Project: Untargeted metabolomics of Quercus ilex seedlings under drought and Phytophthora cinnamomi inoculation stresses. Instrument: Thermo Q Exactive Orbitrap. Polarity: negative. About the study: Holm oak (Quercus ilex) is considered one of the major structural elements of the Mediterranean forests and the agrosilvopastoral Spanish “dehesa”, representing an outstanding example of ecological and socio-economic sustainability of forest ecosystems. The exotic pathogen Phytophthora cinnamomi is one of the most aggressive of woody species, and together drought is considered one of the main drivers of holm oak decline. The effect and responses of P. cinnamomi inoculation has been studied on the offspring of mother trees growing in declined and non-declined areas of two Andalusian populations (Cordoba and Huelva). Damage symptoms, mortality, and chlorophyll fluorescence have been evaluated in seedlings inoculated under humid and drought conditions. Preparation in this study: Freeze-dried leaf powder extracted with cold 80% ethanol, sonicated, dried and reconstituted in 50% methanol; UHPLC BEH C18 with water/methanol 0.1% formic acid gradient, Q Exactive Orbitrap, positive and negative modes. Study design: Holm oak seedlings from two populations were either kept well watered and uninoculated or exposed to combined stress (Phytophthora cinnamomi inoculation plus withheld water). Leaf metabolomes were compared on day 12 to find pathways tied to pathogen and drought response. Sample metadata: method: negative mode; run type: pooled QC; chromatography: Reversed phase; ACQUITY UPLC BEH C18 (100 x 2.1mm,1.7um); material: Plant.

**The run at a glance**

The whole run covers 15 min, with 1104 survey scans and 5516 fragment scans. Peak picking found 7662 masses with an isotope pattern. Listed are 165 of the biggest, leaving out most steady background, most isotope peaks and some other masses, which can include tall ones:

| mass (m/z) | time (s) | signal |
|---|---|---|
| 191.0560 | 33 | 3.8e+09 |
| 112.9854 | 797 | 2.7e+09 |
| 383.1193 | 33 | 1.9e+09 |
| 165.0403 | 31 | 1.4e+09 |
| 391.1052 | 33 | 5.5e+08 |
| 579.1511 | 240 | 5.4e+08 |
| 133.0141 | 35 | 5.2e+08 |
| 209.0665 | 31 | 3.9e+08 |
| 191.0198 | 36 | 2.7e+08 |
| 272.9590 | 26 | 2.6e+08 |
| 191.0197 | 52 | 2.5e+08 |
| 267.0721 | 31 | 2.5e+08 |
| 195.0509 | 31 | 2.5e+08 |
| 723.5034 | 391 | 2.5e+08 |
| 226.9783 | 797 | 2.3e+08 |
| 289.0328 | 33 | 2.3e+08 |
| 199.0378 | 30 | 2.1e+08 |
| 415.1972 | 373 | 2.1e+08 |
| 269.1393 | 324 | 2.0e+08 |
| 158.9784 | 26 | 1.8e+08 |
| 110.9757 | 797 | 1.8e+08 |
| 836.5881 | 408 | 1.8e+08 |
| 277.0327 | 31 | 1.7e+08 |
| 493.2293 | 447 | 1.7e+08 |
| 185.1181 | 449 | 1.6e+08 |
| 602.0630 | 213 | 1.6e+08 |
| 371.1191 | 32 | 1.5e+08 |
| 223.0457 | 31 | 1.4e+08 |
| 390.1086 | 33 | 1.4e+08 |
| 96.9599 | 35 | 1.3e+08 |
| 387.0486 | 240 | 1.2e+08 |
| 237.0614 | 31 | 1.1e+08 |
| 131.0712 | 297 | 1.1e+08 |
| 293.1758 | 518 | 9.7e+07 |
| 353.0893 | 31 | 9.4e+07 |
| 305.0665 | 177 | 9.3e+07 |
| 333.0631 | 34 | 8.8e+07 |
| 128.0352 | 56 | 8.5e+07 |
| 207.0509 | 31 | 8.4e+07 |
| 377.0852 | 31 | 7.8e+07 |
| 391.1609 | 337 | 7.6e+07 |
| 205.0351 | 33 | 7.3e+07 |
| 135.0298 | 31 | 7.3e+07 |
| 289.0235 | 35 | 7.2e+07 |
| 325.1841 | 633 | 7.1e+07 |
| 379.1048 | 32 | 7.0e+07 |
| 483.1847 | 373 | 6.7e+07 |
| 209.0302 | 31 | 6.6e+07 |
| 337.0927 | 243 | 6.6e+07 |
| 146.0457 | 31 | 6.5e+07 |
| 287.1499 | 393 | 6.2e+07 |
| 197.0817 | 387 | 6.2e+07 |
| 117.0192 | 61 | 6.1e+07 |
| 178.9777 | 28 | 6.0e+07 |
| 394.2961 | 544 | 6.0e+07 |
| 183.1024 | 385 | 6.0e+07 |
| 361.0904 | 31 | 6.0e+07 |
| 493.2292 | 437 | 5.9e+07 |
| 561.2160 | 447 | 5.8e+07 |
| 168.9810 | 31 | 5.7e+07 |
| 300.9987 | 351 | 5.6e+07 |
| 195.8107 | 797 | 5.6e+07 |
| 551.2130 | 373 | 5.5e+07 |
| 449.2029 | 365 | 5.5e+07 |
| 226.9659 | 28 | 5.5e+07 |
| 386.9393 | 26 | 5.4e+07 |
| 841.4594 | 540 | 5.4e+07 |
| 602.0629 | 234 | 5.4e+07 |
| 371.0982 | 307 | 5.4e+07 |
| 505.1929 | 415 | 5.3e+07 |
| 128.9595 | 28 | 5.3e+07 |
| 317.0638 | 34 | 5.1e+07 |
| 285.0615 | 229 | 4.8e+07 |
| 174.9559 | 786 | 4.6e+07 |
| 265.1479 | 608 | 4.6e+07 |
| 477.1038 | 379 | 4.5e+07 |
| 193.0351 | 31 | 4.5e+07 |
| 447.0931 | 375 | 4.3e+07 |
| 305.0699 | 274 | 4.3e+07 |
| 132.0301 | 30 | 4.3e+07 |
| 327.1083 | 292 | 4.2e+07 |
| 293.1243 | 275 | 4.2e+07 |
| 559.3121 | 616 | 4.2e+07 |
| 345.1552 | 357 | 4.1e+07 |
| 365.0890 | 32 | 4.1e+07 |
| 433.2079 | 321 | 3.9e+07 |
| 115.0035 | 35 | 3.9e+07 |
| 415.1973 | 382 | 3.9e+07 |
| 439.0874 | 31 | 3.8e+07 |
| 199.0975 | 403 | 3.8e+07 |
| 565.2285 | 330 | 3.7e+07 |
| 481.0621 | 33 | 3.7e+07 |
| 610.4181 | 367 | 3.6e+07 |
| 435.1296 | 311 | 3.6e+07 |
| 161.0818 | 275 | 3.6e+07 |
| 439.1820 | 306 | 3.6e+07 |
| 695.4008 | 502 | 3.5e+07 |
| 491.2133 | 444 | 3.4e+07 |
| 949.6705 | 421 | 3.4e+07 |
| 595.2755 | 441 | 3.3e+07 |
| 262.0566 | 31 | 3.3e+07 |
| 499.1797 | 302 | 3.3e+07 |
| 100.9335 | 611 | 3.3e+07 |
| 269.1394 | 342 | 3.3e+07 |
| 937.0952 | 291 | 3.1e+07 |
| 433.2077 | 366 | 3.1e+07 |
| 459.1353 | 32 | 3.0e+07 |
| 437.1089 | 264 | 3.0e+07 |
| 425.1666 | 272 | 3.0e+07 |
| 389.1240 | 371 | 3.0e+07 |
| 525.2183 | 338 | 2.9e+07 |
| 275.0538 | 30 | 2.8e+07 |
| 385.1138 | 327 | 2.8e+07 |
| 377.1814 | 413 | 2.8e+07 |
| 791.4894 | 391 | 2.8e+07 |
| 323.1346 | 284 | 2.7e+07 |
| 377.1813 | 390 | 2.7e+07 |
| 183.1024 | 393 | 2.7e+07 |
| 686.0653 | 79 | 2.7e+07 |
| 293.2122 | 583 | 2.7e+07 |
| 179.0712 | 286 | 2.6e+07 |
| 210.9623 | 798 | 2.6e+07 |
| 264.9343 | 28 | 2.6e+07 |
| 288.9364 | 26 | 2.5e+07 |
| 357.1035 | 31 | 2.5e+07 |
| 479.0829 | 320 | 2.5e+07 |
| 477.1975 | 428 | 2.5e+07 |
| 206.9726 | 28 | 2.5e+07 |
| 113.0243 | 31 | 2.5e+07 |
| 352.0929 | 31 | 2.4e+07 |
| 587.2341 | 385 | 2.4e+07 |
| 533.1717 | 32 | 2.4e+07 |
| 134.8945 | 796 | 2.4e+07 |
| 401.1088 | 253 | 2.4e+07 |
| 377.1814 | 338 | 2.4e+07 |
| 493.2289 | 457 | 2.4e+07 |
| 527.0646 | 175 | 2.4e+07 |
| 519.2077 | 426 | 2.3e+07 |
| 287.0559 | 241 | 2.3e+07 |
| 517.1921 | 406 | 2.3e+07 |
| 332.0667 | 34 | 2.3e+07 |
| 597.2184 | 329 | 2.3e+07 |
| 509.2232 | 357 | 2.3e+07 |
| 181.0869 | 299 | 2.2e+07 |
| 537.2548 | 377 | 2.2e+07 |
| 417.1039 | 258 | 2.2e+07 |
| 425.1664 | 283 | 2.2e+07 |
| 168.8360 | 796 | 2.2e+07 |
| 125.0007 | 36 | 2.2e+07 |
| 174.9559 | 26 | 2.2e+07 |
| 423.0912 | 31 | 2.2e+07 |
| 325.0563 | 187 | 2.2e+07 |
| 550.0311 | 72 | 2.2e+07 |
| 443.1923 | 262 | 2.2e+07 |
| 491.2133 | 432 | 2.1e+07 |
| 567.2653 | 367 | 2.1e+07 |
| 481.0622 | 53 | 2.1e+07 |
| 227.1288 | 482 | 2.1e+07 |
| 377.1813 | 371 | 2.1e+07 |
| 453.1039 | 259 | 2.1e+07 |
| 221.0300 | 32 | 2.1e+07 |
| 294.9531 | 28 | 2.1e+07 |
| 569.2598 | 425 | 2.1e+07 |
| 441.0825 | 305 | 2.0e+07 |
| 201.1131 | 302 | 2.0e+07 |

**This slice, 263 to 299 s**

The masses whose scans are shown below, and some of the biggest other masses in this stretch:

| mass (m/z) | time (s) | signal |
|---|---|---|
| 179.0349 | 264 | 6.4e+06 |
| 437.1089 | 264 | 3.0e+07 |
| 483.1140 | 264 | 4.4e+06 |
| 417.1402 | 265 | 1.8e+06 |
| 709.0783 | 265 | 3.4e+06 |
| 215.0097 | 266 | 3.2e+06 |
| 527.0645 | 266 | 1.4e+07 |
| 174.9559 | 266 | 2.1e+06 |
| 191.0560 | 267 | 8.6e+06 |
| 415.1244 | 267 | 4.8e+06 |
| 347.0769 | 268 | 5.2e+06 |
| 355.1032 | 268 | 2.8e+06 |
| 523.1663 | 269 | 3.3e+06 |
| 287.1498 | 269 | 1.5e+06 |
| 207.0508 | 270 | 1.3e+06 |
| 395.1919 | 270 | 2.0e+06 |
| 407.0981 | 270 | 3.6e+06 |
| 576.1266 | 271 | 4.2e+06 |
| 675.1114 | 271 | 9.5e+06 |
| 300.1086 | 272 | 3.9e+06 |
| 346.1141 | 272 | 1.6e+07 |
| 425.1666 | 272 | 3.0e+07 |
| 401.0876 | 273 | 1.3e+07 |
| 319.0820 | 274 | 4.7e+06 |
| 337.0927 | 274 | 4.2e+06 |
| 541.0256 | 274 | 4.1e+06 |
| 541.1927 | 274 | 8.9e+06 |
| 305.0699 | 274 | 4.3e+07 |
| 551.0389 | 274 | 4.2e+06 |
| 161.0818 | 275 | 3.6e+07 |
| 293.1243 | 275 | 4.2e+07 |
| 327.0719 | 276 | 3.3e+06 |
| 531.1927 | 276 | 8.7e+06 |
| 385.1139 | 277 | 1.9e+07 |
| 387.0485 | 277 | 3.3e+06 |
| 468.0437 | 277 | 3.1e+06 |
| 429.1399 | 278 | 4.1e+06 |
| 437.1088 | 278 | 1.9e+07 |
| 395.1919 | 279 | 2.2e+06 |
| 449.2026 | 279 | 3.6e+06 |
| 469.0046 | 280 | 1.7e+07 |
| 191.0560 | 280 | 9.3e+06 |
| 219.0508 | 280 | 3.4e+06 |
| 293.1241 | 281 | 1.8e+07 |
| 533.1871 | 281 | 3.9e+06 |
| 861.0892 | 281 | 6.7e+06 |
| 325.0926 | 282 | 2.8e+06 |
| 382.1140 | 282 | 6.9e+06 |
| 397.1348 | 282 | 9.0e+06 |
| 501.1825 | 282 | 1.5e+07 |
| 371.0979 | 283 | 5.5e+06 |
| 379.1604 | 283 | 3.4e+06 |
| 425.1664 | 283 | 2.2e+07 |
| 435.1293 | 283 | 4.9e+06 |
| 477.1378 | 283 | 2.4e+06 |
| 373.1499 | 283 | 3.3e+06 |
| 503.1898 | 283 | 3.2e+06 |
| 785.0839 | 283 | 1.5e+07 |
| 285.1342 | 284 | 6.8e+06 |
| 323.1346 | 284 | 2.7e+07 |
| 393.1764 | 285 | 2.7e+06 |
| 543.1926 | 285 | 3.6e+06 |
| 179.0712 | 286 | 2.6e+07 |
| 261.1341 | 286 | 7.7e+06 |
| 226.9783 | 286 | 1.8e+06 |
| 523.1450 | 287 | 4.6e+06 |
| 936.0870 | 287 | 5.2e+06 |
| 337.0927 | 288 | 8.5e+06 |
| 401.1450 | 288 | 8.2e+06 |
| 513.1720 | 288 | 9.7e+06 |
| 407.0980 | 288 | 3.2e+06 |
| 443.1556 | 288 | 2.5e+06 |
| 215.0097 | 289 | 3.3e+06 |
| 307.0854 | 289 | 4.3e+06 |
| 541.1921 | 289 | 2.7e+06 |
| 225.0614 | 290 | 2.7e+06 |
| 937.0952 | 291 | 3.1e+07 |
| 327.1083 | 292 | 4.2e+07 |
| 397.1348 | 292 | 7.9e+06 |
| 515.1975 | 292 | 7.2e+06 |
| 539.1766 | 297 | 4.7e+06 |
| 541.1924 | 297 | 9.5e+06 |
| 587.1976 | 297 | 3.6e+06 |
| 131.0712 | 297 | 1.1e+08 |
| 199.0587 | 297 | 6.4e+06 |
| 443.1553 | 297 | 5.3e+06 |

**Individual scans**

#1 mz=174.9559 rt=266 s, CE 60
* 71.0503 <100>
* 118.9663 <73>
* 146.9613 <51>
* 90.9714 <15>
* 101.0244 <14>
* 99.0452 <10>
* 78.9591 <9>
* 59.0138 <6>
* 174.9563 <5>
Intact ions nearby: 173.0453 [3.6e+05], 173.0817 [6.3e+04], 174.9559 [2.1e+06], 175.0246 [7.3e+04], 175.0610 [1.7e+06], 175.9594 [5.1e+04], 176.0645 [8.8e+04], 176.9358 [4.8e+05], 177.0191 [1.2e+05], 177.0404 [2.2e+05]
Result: Likely inorganic or metal-containing ion. This scan alone may not settle the call.

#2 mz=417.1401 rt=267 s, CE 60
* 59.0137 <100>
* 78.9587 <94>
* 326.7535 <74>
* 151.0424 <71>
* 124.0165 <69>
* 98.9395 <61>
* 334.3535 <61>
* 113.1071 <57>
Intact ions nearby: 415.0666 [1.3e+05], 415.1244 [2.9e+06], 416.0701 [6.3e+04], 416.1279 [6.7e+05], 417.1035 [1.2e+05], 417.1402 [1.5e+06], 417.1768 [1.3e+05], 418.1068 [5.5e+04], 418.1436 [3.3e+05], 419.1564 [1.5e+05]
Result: Ion formula probably C18H25O11-. This scan alone may not settle the call. Some main peaks are unassigned, so the spectrum may be mixed.

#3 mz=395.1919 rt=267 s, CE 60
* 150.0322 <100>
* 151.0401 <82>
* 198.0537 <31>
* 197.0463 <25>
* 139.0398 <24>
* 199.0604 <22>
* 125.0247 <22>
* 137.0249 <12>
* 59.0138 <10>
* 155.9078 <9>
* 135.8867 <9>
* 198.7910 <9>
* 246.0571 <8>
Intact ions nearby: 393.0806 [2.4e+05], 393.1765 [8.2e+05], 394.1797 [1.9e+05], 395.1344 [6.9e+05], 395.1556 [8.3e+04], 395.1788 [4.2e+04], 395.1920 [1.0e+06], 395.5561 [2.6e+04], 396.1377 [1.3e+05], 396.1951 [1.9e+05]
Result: Ion formula probably C17H31O10-. This scan alone may not settle the call.
Assigned peaks: 59.0138 C2H3O2-; 125.0247 C6H5O3-; 137.0249 C7H5O3-; 139.0398 C7H7O3-; 150.0322 C8H6O3-•; 151.0401 C8H7O3-; 197.0463 C9H9O5-; 198.0537 C9H10O5-•; 199.0604 C9H11O5-

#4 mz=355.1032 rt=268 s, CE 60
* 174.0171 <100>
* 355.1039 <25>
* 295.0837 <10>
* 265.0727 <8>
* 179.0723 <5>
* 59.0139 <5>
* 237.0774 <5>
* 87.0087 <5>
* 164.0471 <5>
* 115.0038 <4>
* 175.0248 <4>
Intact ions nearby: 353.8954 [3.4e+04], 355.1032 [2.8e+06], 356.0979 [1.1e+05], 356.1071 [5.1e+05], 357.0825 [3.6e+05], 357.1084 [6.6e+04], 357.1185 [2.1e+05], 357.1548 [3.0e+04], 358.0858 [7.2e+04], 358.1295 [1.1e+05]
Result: Likely formula C16H20O9 ([M-H]-, ion C16H19O9-).
Assigned peaks: 59.0139 C2H3O2-; 87.0087 C3H3O3-; 115.0038 C4H3O4-; 174.0171 C6H6O6-•; 175.0248 C6H7O6-; 179.0723 C10H11O3-; 237.0774 C12H13O5-; 265.0727 C13H13O6- (C3H6O3 lost); 355.1039 C16H19O9- precursor

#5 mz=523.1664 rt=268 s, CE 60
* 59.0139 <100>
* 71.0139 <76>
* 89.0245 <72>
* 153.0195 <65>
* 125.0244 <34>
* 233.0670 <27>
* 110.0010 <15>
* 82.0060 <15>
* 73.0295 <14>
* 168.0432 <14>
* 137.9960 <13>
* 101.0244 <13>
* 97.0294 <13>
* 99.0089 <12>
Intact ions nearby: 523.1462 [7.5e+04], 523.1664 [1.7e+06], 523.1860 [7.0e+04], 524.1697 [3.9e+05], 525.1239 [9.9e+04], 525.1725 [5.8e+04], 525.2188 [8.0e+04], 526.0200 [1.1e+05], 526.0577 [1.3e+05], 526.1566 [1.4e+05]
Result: Likely Kelampayoside A, COc1cc(OC2OC(COC3OCC(O)(CO)C3O)C(O)C(O)C2O)cc(OC)c1OC or a close isomer (C20H30O13, [M+HCOO]-).
Assigned peaks: 59.0139 C2H3O2-; 71.0139 C3H3O2-; 73.0295 C3H5O2-; 82.0060 C4H2O2-•; 89.0245 C3H5O3-; 97.0294 C5H5O2-; 99.0089 C4H3O3-; 101.0244 C4H5O3-; 125.0244 C6H5O3-; 153.0195 C7H5O4-; 168.0432 C8H8O4-•; 233.0670 C9H13O7-

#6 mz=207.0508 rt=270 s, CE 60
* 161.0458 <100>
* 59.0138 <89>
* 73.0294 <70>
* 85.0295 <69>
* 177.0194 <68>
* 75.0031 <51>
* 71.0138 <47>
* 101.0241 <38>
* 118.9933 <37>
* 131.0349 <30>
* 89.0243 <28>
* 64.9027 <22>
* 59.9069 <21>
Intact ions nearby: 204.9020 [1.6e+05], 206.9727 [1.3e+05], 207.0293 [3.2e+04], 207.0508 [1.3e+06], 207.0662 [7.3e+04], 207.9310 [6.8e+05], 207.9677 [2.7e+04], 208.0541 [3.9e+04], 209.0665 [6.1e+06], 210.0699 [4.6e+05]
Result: Composition C7H11O7-; not identified further.
Assigned peaks: 59.0138 C2H3O2-; 71.0138 C3H3O2-; 73.0294 C3H5O2-; 85.0295 C4H5O2-; 89.0243 C3H5O3-; 101.0241 C4H5O3-; 131.0349 C5H7O4- (C2H4O3 lost); 161.0458 C6H9O5- (CH2O2 lost)

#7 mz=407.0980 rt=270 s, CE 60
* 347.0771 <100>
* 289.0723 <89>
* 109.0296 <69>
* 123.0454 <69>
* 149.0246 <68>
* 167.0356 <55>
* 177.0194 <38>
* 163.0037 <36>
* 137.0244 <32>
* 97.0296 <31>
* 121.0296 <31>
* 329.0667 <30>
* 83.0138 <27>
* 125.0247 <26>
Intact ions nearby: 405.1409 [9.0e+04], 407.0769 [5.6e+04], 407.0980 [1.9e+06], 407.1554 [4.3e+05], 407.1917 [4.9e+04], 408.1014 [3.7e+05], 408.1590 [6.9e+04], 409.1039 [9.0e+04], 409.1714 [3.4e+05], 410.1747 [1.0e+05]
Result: Composition C19H19O10-; not identified further.
Assigned peaks: 83.0138 C4H3O2-; 97.0296 C5H5O2-; 109.0296 C6H5O2-; 121.0296 C7H5O2-; 123.0454 C7H7O2-; 125.0247 C6H5O3-; 137.0244 C7H5O3-; 149.0246 C8H5O3-; 167.0356 C8H7O4-; 177.0194 C9H5O4-; 289.0723 C15H13O6-; 329.0667 C17H13O7- (C2H6O3 lost); 347.0771 C17H15O8- (C2H4O2 lost)

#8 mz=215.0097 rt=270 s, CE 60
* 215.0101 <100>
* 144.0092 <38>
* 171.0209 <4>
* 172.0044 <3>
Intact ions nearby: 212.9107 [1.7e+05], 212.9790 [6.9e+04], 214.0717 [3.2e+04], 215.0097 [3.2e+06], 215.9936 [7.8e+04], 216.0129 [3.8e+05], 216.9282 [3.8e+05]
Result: Likely formula C10H4N2O4 ([M-H]-, ion C10H3N2O4-).
Chance of each structure for C10H4N2O4 [M-H]-: pyrrolo[3,4-f]isoindole-1,3,5,7-tetrone, O=c1[nH]c(=O)c2cc3c(=O)[nH]c(=O)c3cc12 (0.49); pyrrolo[3,4-e]isoindole-1,3,6,8-tetrone, O=c1[nH]c(=O)c2c1ccc1c(=O)[nH]c(=O)c12 (0.11); 3,5-diiminofuro[3,4-f][2]benzofuran-1,7-dione, N=c1oc(=O)c2cc3c(=O)oc(=N)c3cc12 (0.04); not listed (0.36)

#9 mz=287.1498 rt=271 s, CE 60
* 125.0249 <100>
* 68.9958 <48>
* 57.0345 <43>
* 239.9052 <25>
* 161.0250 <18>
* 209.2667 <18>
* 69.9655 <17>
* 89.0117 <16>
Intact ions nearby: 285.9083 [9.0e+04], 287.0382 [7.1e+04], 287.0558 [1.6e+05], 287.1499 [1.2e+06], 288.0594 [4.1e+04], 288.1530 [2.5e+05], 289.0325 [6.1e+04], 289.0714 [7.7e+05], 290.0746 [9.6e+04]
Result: Ion formula probably C14H23O6-.
Assigned peaks: 57.0345 C3H5O-; 125.0249 C6H5O3-

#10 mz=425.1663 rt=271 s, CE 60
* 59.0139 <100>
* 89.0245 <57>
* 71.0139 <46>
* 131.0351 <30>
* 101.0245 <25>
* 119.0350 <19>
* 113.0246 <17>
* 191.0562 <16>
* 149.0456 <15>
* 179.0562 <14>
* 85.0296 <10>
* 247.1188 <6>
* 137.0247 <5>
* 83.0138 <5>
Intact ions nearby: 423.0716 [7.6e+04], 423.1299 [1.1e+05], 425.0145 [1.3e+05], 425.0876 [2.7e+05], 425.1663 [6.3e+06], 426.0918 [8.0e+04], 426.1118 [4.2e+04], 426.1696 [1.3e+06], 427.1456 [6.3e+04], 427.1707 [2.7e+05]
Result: Composition C17H29O12-; not identified further.
Assigned peaks: 59.0139 C2H3O2-; 71.0139 C3H3O2-; 83.0138 C4H3O2-; 85.0296 C4H5O2-; 89.0245 C3H5O3-; 101.0245 C4H5O3-; 113.0246 C5H5O3-; 119.0350 C4H7O4-; 131.0351 C5H7O4-; 137.0247 C7H5O3-; 149.0456 C5H9O5-; 179.0562 C6H11O6-; 191.0562 C7H11O6-; 247.1188 C11H19O6-

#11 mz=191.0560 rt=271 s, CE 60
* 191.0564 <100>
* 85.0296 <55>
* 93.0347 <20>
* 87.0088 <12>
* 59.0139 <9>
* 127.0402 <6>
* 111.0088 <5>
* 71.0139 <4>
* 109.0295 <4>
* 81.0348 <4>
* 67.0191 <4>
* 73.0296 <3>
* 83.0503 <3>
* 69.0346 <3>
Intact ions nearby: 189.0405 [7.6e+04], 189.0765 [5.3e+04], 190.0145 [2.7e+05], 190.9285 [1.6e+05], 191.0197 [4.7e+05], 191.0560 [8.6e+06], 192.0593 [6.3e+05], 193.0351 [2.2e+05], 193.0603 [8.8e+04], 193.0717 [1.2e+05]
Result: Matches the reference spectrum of Quinic acid. Formula C7H12O6, ion [M-H]-, structure OC1CC(O)(C(=O)O)CC(O)C1O.
Assigned peaks: 59.0139 C2H3O2- acetate or sugar cross-ring ion; 67.0191 C4H3O-; 69.0346 C4H5O-; 71.0139 C3H3O2-; 73.0296 C3H5O2-; 81.0348 C5H5O-; 83.0503 C5H7O-; 85.0296 C4H5O2-; 87.0088 C3H3O3-; 93.0347 C6H5O-; 109.0295 C6H5O2-; 127.0402 C6H7O3- (CH2O2 + H2O lost); 191.0564 C7H11O6- precursor

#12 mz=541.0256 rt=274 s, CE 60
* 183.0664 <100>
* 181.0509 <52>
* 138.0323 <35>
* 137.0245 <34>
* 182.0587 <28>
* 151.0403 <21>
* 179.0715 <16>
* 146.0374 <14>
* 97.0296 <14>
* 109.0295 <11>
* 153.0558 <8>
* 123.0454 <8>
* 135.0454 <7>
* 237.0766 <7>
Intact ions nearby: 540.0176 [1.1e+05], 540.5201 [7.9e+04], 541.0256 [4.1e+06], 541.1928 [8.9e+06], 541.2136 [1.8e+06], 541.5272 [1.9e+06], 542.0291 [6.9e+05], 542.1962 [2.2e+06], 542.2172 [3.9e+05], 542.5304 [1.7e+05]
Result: Fragments with one fitting formula: 153.0558 C8H9O3-, 123.0454 C7H7O2-, 109.0295 C6H5O2-, 97.0296 C5H5O2-. No confident formula. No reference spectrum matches. The spectrum may be mixed.

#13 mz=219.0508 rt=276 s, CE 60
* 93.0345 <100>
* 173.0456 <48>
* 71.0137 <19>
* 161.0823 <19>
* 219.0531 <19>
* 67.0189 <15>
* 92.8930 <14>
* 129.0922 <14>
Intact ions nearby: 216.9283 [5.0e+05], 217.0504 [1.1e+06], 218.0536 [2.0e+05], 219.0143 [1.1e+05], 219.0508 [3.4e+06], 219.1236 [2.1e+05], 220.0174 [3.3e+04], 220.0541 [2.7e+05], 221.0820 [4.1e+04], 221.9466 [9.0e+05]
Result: Composition C8H11O7-; not identified further.
Assigned peaks: 67.0189 C4H3O-; 71.0137 C3H3O2-; 93.0345 C6H5O-; 173.0456 C7H9O5- (CH2O2 lost); 219.0531 C8H11O7- precursor

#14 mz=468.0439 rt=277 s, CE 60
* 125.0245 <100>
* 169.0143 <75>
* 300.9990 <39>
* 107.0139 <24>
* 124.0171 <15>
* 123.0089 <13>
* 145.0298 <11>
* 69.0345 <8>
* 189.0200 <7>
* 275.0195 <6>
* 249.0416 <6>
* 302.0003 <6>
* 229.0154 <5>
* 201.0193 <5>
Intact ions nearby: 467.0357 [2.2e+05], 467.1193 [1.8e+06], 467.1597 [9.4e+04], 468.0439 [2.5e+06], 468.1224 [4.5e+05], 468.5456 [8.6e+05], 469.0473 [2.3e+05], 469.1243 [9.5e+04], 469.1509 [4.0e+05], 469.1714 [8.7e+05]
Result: Fragments with one fitting formula: 125.0245 C6H5O3-, 69.0345 C4H5O-. No confident formula. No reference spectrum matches.

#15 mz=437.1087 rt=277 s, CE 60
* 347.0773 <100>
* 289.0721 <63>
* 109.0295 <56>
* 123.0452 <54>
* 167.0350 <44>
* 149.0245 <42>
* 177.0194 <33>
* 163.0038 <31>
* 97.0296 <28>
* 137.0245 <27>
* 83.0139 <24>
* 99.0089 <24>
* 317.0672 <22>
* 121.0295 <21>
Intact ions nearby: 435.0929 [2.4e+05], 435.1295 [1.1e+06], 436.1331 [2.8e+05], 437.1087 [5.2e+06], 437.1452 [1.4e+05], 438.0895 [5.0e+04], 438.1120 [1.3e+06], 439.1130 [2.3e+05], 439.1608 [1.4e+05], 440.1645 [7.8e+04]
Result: Composition C20H21O11-; not identified further.
Assigned peaks: 83.0139 C4H3O2-; 97.0296 C5H5O2-; 99.0089 C4H3O3-; 109.0295 C6H5O2-; 121.0295 C7H5O2-; 123.0452 C7H7O2-; 137.0245 C7H5O3-; 149.0245 C8H5O3-; 167.0350 C8H7O4-; 177.0194 C9H5O4-; 289.0721 C15H13O6-; 317.0672 C16H13O7-; 347.0773 C17H15O8- (C3H6O3 lost)

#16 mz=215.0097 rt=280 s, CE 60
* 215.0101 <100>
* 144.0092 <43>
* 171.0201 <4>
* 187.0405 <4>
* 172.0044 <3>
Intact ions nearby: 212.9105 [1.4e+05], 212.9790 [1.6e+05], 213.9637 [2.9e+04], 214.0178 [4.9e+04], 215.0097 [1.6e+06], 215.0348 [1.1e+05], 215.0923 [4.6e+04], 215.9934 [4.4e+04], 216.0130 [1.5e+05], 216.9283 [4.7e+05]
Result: Likely formula C10H4N2O4 ([M-H]-, ion C10H3N2O4-).
Chance of each structure for C10H4N2O4 [M-H]-: pyrrolo[3,4-f]isoindole-1,3,5,7-tetrone, O=c1[nH]c(=O)c2cc3c(=O)[nH]c(=O)c3cc12 (0.49); pyrrolo[3,4-e]isoindole-1,3,6,8-tetrone, O=c1[nH]c(=O)c2c1ccc1c(=O)[nH]c(=O)c12 (0.11); 3,5-diiminofuro[3,4-f][2]benzofuran-1,7-dione, N=c1oc(=O)c2cc3c(=O)oc(=N)c3cc12 (0.04); not listed (0.36)

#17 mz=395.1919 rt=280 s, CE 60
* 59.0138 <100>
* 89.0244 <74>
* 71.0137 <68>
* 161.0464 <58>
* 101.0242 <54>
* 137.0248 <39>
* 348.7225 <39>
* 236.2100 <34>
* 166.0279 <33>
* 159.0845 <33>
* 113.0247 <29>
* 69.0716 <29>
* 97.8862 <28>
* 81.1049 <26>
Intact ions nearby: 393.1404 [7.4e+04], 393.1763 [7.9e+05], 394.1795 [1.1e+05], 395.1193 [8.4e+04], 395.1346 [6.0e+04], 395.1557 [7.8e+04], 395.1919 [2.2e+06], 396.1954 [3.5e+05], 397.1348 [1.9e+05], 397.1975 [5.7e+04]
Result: Composition C17H31O10-; not identified further.
Assigned peaks: 59.0138 C2H3O2-; 69.0716 C5H9-; 71.0137 C3H3O2-; 89.0244 C3H5O3-; 101.0242 C4H5O3-; 113.0247 C5H5O3-; 137.0248 C7H5O3-; 161.0464 C6H9O5-; 166.0279 C8H6O4-•

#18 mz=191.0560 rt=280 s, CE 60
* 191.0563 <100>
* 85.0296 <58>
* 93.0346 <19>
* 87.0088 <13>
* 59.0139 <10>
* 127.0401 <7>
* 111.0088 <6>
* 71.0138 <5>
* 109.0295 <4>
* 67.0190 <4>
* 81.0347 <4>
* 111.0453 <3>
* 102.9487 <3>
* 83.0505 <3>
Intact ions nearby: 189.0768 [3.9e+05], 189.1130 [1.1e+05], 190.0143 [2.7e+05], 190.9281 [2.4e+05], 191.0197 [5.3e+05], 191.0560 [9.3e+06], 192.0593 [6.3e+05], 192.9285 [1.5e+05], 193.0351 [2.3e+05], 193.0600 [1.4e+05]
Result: C7H12O6, seen as [M-H]-. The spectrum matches Quinic acid, O=C(O)C1(O)CC(O)C(O)C(O)C1 (MSI level 2).
Assigned peaks: 59.0139 C2H3O2- acetate or sugar cross-ring ion; 67.0190 C4H3O-; 71.0138 C3H3O2-; 81.0347 C5H5O-; 83.0505 C5H7O-; 85.0296 C4H5O2-; 87.0088 C3H3O3-; 93.0346 C6H5O-; 109.0295 C6H5O2-; 111.0453 C6H7O2- (CH4O4 lost); 127.0401 C6H7O3- (CH2O2 + H2O lost); 191.0563 C7H11O6- precursor

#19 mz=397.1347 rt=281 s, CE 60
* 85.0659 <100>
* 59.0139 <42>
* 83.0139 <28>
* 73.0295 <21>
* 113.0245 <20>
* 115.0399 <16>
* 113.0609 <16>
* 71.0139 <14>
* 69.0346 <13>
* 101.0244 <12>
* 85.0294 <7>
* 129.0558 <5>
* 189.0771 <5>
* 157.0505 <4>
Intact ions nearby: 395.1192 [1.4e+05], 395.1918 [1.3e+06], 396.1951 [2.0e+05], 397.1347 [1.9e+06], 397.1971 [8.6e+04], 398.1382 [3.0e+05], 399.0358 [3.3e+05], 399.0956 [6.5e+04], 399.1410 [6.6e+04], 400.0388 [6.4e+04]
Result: Composition C15H25O12-; not identified further.
Assigned peaks: 59.0139 C2H3O2-; 69.0346 C4H5O-; 71.0139 C3H3O2-; 73.0295 C3H5O2-; 83.0139 C4H3O2-; 85.0294 C4H5O2-; 85.0659 C5H9O-; 101.0244 C4H5O3-; 113.0245 C5H5O3-; 113.0609 C6H9O2-; 115.0399 C5H7O3-; 129.0558 C6H9O3-; 157.0505 C7H9O4-; 189.0771 C8H13O5-

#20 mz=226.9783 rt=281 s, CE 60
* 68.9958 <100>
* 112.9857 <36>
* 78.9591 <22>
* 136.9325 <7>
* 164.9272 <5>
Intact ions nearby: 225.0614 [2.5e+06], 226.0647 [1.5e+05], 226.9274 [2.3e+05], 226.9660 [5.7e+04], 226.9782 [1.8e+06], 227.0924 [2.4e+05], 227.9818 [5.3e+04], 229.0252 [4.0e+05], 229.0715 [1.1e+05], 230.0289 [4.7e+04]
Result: Composition C4HF6O4-; not identified further. Class: Carboxylic acids and derivatives.
Assigned peaks: 68.9958 CF3-; 112.9857 C2F3O2-

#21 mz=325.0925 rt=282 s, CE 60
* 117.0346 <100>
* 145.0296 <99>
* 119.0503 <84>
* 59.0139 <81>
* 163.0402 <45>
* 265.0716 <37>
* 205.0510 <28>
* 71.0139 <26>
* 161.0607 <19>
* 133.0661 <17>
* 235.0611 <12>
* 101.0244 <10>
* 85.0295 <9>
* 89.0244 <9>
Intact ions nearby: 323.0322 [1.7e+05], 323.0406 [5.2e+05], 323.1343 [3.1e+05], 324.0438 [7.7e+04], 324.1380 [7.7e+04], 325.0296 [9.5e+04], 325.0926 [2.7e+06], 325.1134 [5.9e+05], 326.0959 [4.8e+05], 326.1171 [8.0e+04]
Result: Composition C15H17O8-; not identified further. Class: Cinnamic acids and derivatives.
Assigned peaks: 59.0139 C2H3O2-; 71.0139 C3H3O2-; 85.0295 C4H5O2-; 89.0244 C3H5O3-; 101.0244 C4H5O3-; 117.0346 C8H5O-; 119.0503 C8H7O-; 133.0661 C9H9O-; 145.0296 C9H5O2-; 161.0607 C10H9O2-; 163.0402 C9H7O3-; 205.0510 C11H9O4-; 235.0611 C12H11O5- (C3H6O3 lost); 265.0716 C13H13O6- (C2H4O2 lost)

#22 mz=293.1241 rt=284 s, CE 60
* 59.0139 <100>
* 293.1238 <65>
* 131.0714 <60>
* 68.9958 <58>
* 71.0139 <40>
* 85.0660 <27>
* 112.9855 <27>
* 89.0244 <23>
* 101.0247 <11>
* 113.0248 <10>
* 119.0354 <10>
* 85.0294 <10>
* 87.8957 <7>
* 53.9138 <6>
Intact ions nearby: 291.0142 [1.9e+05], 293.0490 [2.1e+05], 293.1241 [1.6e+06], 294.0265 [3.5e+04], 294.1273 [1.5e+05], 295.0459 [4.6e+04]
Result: Likely formula C12H22O8 ([M-H]-, ion C12H21O8-).
Assigned peaks: 59.0139 C2H3O2-; 71.0139 C3H3O2-; 85.0294 C4H5O2-; 85.0660 C5H9O-; 89.0244 C3H5O3-; 101.0247 C4H5O3-; 113.0248 C5H5O3-; 119.0354 C4H7O4-; 131.0714 C6H11O3-; 293.1238 C12H21O8- precursor

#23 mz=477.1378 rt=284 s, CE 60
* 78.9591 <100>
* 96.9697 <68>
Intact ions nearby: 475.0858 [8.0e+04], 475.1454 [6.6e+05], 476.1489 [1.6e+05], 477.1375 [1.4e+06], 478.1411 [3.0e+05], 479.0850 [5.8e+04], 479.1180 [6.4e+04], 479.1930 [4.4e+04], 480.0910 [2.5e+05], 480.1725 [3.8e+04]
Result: Tentative formulas, best first: C16H30O14P- 0.82. If right, neutral C16H31O14P, [M-H]-. If C16H30O14P-: peaks explained: 96.9697 H2O4P-, 78.9591 O3P-. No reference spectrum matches.

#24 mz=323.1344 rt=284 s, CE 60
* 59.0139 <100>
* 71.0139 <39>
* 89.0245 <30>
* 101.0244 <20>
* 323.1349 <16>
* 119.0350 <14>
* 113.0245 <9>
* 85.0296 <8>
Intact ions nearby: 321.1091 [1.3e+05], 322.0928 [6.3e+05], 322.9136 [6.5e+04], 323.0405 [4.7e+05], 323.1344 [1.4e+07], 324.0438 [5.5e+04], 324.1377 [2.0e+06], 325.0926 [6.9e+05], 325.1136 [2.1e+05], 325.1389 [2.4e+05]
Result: Composition C13H23O9-; not identified further.
Assigned peaks: 59.0139 C2H3O2-; 71.0139 C3H3O2-; 85.0296 C4H5O2-; 89.0245 C3H5O3-; 101.0244 C4H5O3-; 113.0245 C5H5O3-; 119.0350 C4H7O4-; 323.1349 C13H23O9- precursor

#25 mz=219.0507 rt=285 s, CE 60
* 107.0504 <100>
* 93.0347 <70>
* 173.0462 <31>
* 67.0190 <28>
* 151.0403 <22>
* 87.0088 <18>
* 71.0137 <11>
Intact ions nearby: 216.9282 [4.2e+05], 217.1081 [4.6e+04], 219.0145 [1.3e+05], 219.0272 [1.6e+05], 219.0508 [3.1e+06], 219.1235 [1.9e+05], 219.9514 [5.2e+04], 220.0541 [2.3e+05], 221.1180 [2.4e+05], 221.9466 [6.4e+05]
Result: Composition C8H11O7-; not identified further.
Assigned peaks: 67.0190 C4H3O-; 71.0137 C3H3O2-; 87.0088 C3H3O3-; 93.0347 C6H5O-; 107.0504 C7H7O-; 173.0462 C7H9O5- (CH2O2 lost)

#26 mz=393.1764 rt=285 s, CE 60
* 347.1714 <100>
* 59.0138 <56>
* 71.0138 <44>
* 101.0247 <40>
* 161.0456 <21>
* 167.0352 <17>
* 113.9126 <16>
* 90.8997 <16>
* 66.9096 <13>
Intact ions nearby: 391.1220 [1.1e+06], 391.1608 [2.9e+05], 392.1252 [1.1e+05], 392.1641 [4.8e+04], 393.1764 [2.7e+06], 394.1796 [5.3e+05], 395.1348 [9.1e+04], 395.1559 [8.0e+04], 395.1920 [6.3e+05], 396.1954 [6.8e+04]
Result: Composition C17H29O10-; not identified further.
Assigned peaks: 59.0138 C2H3O2-; 71.0138 C3H3O2-; 101.0247 C4H5O3-; 161.0456 C6H9O5-; 167.0352 C8H7O4-; 347.1714 C16H27O8- (CH2O2 lost)

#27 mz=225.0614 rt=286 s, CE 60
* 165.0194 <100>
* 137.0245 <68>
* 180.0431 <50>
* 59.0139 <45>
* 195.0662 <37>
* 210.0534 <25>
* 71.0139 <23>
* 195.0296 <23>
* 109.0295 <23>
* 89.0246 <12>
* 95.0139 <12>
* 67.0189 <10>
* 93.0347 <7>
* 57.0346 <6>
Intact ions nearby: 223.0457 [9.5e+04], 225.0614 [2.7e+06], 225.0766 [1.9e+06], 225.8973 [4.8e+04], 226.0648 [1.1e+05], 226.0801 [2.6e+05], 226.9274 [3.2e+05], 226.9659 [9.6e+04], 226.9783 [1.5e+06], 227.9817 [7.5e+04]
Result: Ion formula probably C7H13O8-. Some main peaks are unassigned, so the spectrum may be mixed.

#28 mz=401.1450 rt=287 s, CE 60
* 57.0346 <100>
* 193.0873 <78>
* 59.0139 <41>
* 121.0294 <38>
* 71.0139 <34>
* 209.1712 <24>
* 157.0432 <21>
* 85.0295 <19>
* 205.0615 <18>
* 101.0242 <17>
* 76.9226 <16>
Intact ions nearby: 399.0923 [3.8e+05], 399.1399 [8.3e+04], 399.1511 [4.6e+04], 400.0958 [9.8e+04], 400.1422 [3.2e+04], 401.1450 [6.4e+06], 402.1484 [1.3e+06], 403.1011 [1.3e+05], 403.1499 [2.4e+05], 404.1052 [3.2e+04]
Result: Tentatively Zingerone I(2)-glucopyranoside, COc1cc(CCC(C)=O)ccc1OC1OC(CO)C(O)C(O)C1O or a related isomer (C17H24O8, [M+HCOO]-). Class: Organooxygen compounds.
Assigned peaks: 57.0346 C3H5O-; 59.0139 C2H3O2-; 71.0139 C3H3O2-; 85.0295 C4H5O2-; 101.0242 C4H5O3-; 121.0294 C7H5O2-; 193.0873 C11H13O3-
Chance of each structure for C17H24O8 [M+HCOO]-: Zingerone I(2)-glucopyranoside, COc1cc(CCC(C)=O)ccc1OC1OC(CO)C(O)C(O)C1O (0.41); COc1cc(CCC(=O)CC2OC(CO)C(O)C(O)C2O)ccc1O (0.03); not listed (0.56)

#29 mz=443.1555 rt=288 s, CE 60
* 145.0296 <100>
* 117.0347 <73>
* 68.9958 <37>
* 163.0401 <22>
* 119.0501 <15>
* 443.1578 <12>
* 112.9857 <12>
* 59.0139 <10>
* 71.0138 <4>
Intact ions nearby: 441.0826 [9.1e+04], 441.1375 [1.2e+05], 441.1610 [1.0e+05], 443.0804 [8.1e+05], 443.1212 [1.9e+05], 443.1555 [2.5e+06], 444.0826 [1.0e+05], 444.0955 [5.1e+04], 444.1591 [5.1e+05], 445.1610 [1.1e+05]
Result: Likely formula C20H28O11 ([M-H]-, ion C20H27O11-). Class: Fatty Acyls.
Assigned peaks: 59.0139 C2H3O2-; 71.0138 C3H3O2-; 117.0347 C8H5O-; 119.0501 C8H7O-; 145.0296 C9H5O2-; 163.0401 C9H7O3-; 443.1578 C20H27O11- precursor

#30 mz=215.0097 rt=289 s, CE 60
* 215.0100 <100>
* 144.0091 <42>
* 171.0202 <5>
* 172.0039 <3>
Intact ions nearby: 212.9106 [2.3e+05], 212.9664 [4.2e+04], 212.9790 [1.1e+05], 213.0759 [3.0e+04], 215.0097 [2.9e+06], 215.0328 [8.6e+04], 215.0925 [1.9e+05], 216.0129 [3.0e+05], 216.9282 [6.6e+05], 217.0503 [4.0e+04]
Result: Likely formula C10H4N2O4 ([M-H]-, ion C10H3N2O4-).
Chance of each structure for C10H4N2O4 [M-H]-: pyrrolo[3,4-f]isoindole-1,3,5,7-tetrone, O=c1[nH]c(=O)c2cc3c(=O)[nH]c(=O)c3cc12 (0.49); pyrrolo[3,4-e]isoindole-1,3,6,8-tetrone, O=c1[nH]c(=O)c2c1ccc1c(=O)[nH]c(=O)c12 (0.11); 3,5-diiminofuro[3,4-f][2]benzofuran-1,7-dione, N=c1oc(=O)c2cc3c(=O)oc(=N)c3cc12 (0.04); not listed (0.36)

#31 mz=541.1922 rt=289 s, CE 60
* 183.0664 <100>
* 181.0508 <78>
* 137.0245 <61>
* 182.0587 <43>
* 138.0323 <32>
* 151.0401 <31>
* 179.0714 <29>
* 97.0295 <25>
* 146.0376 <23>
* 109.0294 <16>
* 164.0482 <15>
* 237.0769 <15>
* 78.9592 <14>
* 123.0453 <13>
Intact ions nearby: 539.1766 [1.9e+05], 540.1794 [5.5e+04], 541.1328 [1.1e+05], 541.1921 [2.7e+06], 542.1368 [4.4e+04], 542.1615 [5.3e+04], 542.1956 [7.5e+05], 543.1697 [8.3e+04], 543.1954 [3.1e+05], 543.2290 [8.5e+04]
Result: Composition C25H33O13-; not identified further.
Assigned peaks: 97.0295 C5H5O2-; 109.0294 C6H5O2-; 123.0453 C7H7O2-; 137.0245 C7H5O3-; 138.0323 C7H6O3-•; 146.0376 C9H6O2-•; 151.0401 C8H7O3-; 164.0482 C9H8O3-•; 179.0714 C10H11O3-; 181.0508 C9H9O4-; 182.0587 C9H10O4-•; 183.0664 C9H11O4-; 237.0769 C12H13O5-

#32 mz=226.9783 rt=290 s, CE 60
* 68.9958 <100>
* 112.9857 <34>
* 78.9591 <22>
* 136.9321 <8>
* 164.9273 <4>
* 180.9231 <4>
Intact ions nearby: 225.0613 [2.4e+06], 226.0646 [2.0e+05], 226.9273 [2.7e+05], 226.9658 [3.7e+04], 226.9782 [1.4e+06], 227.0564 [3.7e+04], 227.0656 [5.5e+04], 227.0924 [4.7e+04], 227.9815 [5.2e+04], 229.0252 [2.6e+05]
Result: Composition C4HF6O4-; not identified further. Class: Carboxylic acids and derivatives.
Assigned peaks: 68.9958 CF3-; 112.9857 C2F3O2-

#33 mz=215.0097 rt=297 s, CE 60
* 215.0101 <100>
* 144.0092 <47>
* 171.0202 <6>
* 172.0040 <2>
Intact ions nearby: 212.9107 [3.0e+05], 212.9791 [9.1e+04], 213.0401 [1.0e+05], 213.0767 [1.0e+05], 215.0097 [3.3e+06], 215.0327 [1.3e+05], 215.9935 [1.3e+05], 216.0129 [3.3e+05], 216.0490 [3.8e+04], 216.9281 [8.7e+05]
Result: Likely formula C10H4N2O4 ([M-H]-, ion C10H3N2O4-).
Chance of each structure for C10H4N2O4 [M-H]-: pyrrolo[3,4-f]isoindole-1,3,5,7-tetrone, O=c1[nH]c(=O)c2cc3c(=O)[nH]c(=O)c3cc12 (0.49); pyrrolo[3,4-e]isoindole-1,3,6,8-tetrone, O=c1[nH]c(=O)c2c1ccc1c(=O)[nH]c(=O)c12 (0.11); 3,5-diiminofuro[3,4-f][2]benzofuran-1,7-dione, N=c1oc(=O)c2cc3c(=O)oc(=N)c3cc12 (0.04); not listed (0.36)

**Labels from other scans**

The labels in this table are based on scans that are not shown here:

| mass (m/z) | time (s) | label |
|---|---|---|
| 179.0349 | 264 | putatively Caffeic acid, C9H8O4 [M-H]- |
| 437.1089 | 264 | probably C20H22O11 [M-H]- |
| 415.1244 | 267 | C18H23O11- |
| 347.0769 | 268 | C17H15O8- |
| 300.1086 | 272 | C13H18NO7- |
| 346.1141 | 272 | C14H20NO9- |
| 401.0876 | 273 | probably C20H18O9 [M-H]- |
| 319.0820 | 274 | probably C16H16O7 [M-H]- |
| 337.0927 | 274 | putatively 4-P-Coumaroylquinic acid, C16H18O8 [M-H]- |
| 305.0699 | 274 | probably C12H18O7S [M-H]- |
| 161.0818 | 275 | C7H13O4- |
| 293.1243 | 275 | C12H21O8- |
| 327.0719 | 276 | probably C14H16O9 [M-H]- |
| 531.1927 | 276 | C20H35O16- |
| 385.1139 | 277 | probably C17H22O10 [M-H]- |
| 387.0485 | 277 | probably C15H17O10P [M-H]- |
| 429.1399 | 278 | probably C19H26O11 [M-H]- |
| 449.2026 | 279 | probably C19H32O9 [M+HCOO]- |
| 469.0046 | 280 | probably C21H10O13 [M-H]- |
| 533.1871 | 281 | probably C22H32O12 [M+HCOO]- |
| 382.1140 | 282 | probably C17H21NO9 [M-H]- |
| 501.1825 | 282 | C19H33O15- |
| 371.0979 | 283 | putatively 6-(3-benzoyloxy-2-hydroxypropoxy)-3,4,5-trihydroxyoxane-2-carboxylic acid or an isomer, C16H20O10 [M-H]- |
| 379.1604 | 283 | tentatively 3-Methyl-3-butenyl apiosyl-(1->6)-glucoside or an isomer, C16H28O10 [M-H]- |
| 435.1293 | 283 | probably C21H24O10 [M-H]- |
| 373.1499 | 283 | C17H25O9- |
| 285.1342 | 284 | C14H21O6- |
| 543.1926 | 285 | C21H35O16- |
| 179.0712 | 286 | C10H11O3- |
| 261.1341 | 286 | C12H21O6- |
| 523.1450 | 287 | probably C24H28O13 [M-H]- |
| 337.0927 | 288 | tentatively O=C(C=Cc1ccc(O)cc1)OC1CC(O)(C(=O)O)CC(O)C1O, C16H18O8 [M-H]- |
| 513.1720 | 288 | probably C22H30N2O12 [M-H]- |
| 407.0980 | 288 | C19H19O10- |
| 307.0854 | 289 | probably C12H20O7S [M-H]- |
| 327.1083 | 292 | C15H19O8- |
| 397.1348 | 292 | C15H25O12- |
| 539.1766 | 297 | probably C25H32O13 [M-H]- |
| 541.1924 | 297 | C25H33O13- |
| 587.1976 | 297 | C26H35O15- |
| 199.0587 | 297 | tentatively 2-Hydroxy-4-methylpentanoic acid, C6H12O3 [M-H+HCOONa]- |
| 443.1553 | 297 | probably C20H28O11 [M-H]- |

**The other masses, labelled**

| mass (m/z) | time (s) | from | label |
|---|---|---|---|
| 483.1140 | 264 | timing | probably [M+HCOO]- of the molecule that gives 437.1089 (C20H22O11) |
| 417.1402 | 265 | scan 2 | tentatively C18H25O11- (the spectrum may be mixed) |
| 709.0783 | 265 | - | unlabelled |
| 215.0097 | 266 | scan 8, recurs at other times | probably C10H4N2O4 [M-H]- (perhaps background, or a peak's tail) |
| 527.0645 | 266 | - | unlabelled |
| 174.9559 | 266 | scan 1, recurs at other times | probably an inorganic or metal-containing ion (perhaps background, or a peak's tail) |
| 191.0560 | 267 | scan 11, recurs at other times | putatively Quinic acid, C7H12O6 [M-H]- (perhaps background, or a peak's tail) |
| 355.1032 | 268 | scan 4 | probably C16H20O9 [M-H]- |
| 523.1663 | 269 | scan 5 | likely Kelampayoside A or an isomer, C20H30O13 [M+HCOO]- |
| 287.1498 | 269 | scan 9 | tentatively C14H23O6- |
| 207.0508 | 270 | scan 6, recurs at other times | C7H11O7- (perhaps background, or a peak's tail) |
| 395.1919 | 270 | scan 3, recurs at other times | tentatively C17H31O10- (perhaps background, or a peak's tail) |
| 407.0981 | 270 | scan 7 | C19H19O10- |
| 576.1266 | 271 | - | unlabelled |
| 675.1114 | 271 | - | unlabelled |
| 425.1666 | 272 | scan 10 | C17H29O12- |
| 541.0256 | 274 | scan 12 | unlabelled |
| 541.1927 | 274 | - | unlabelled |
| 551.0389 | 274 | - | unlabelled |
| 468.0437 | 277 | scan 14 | unlabelled |
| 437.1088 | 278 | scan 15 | C20H21O11- |
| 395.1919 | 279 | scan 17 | C17H31O10- |
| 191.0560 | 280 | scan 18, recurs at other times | putatively Quinic acid, C7H12O6 [M-H]- (perhaps background, or a peak's tail) |
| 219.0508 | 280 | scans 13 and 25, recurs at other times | C8H11O7- (perhaps background, or a peak's tail) |
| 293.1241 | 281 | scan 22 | probably C12H22O8 [M-H]- |
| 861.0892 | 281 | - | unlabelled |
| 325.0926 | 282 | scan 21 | C15H17O8- |
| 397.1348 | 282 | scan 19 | C15H25O12- |
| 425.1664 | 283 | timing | probably [M+HCOO]- of the molecule that gives 379.1604 (tentatively 3-Methyl-3-butenyl apiosyl-(1->6)-glucoside or an isomer) |
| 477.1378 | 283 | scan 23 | unlabelled |
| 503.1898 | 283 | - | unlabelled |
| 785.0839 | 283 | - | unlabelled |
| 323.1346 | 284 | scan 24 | C13H23O9- |
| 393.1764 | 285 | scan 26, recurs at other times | C17H29O10- (perhaps background, or a peak's tail) |
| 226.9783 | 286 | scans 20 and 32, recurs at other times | C4HF6O4- (perhaps background, or a peak's tail) |
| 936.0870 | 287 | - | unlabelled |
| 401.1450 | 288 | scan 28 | tentatively Zingerone I(2)-glucopyranoside or an isomer, C17H24O8 [M+HCOO]- |
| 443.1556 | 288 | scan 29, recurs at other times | probably C20H28O11 [M-H]- (perhaps background, or a peak's tail) |
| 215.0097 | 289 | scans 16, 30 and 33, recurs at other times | probably C10H4N2O4 [M-H]- (perhaps background, or a peak's tail) |
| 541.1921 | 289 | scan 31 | C25H33O13- |
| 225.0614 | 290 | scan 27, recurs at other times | tentatively C7H13O8- (the spectrum may be mixed) (perhaps background, or a peak's tail) |
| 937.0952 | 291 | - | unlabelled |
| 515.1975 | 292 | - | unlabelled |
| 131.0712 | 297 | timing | probably [M-H]- of the molecule that gives 199.0587 (tentatively 2-Hydroxy-4-methylpentanoic acid) |

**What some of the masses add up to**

- At 264 s, 2 masses probably come from one molecule, C20H22O11: 437.1089 [M-H]- and 483.1140 [M+HCOO]-.
- At 283 s, 2 masses probably come from one molecule, tentatively 3-Methyl-3-butenyl apiosyl-(1->6)-glucoside or an isomer (C16H28O10): 379.1604 [M-H]- and 425.1664 [M+HCOO]-.
- At 297 s, 2 masses probably come from one molecule, tentatively 2-Hydroxy-4-methylpentanoic acid (C6H12O3): 199.0587 [M-H+HCOONa]- and 131.0712 [M-H]-.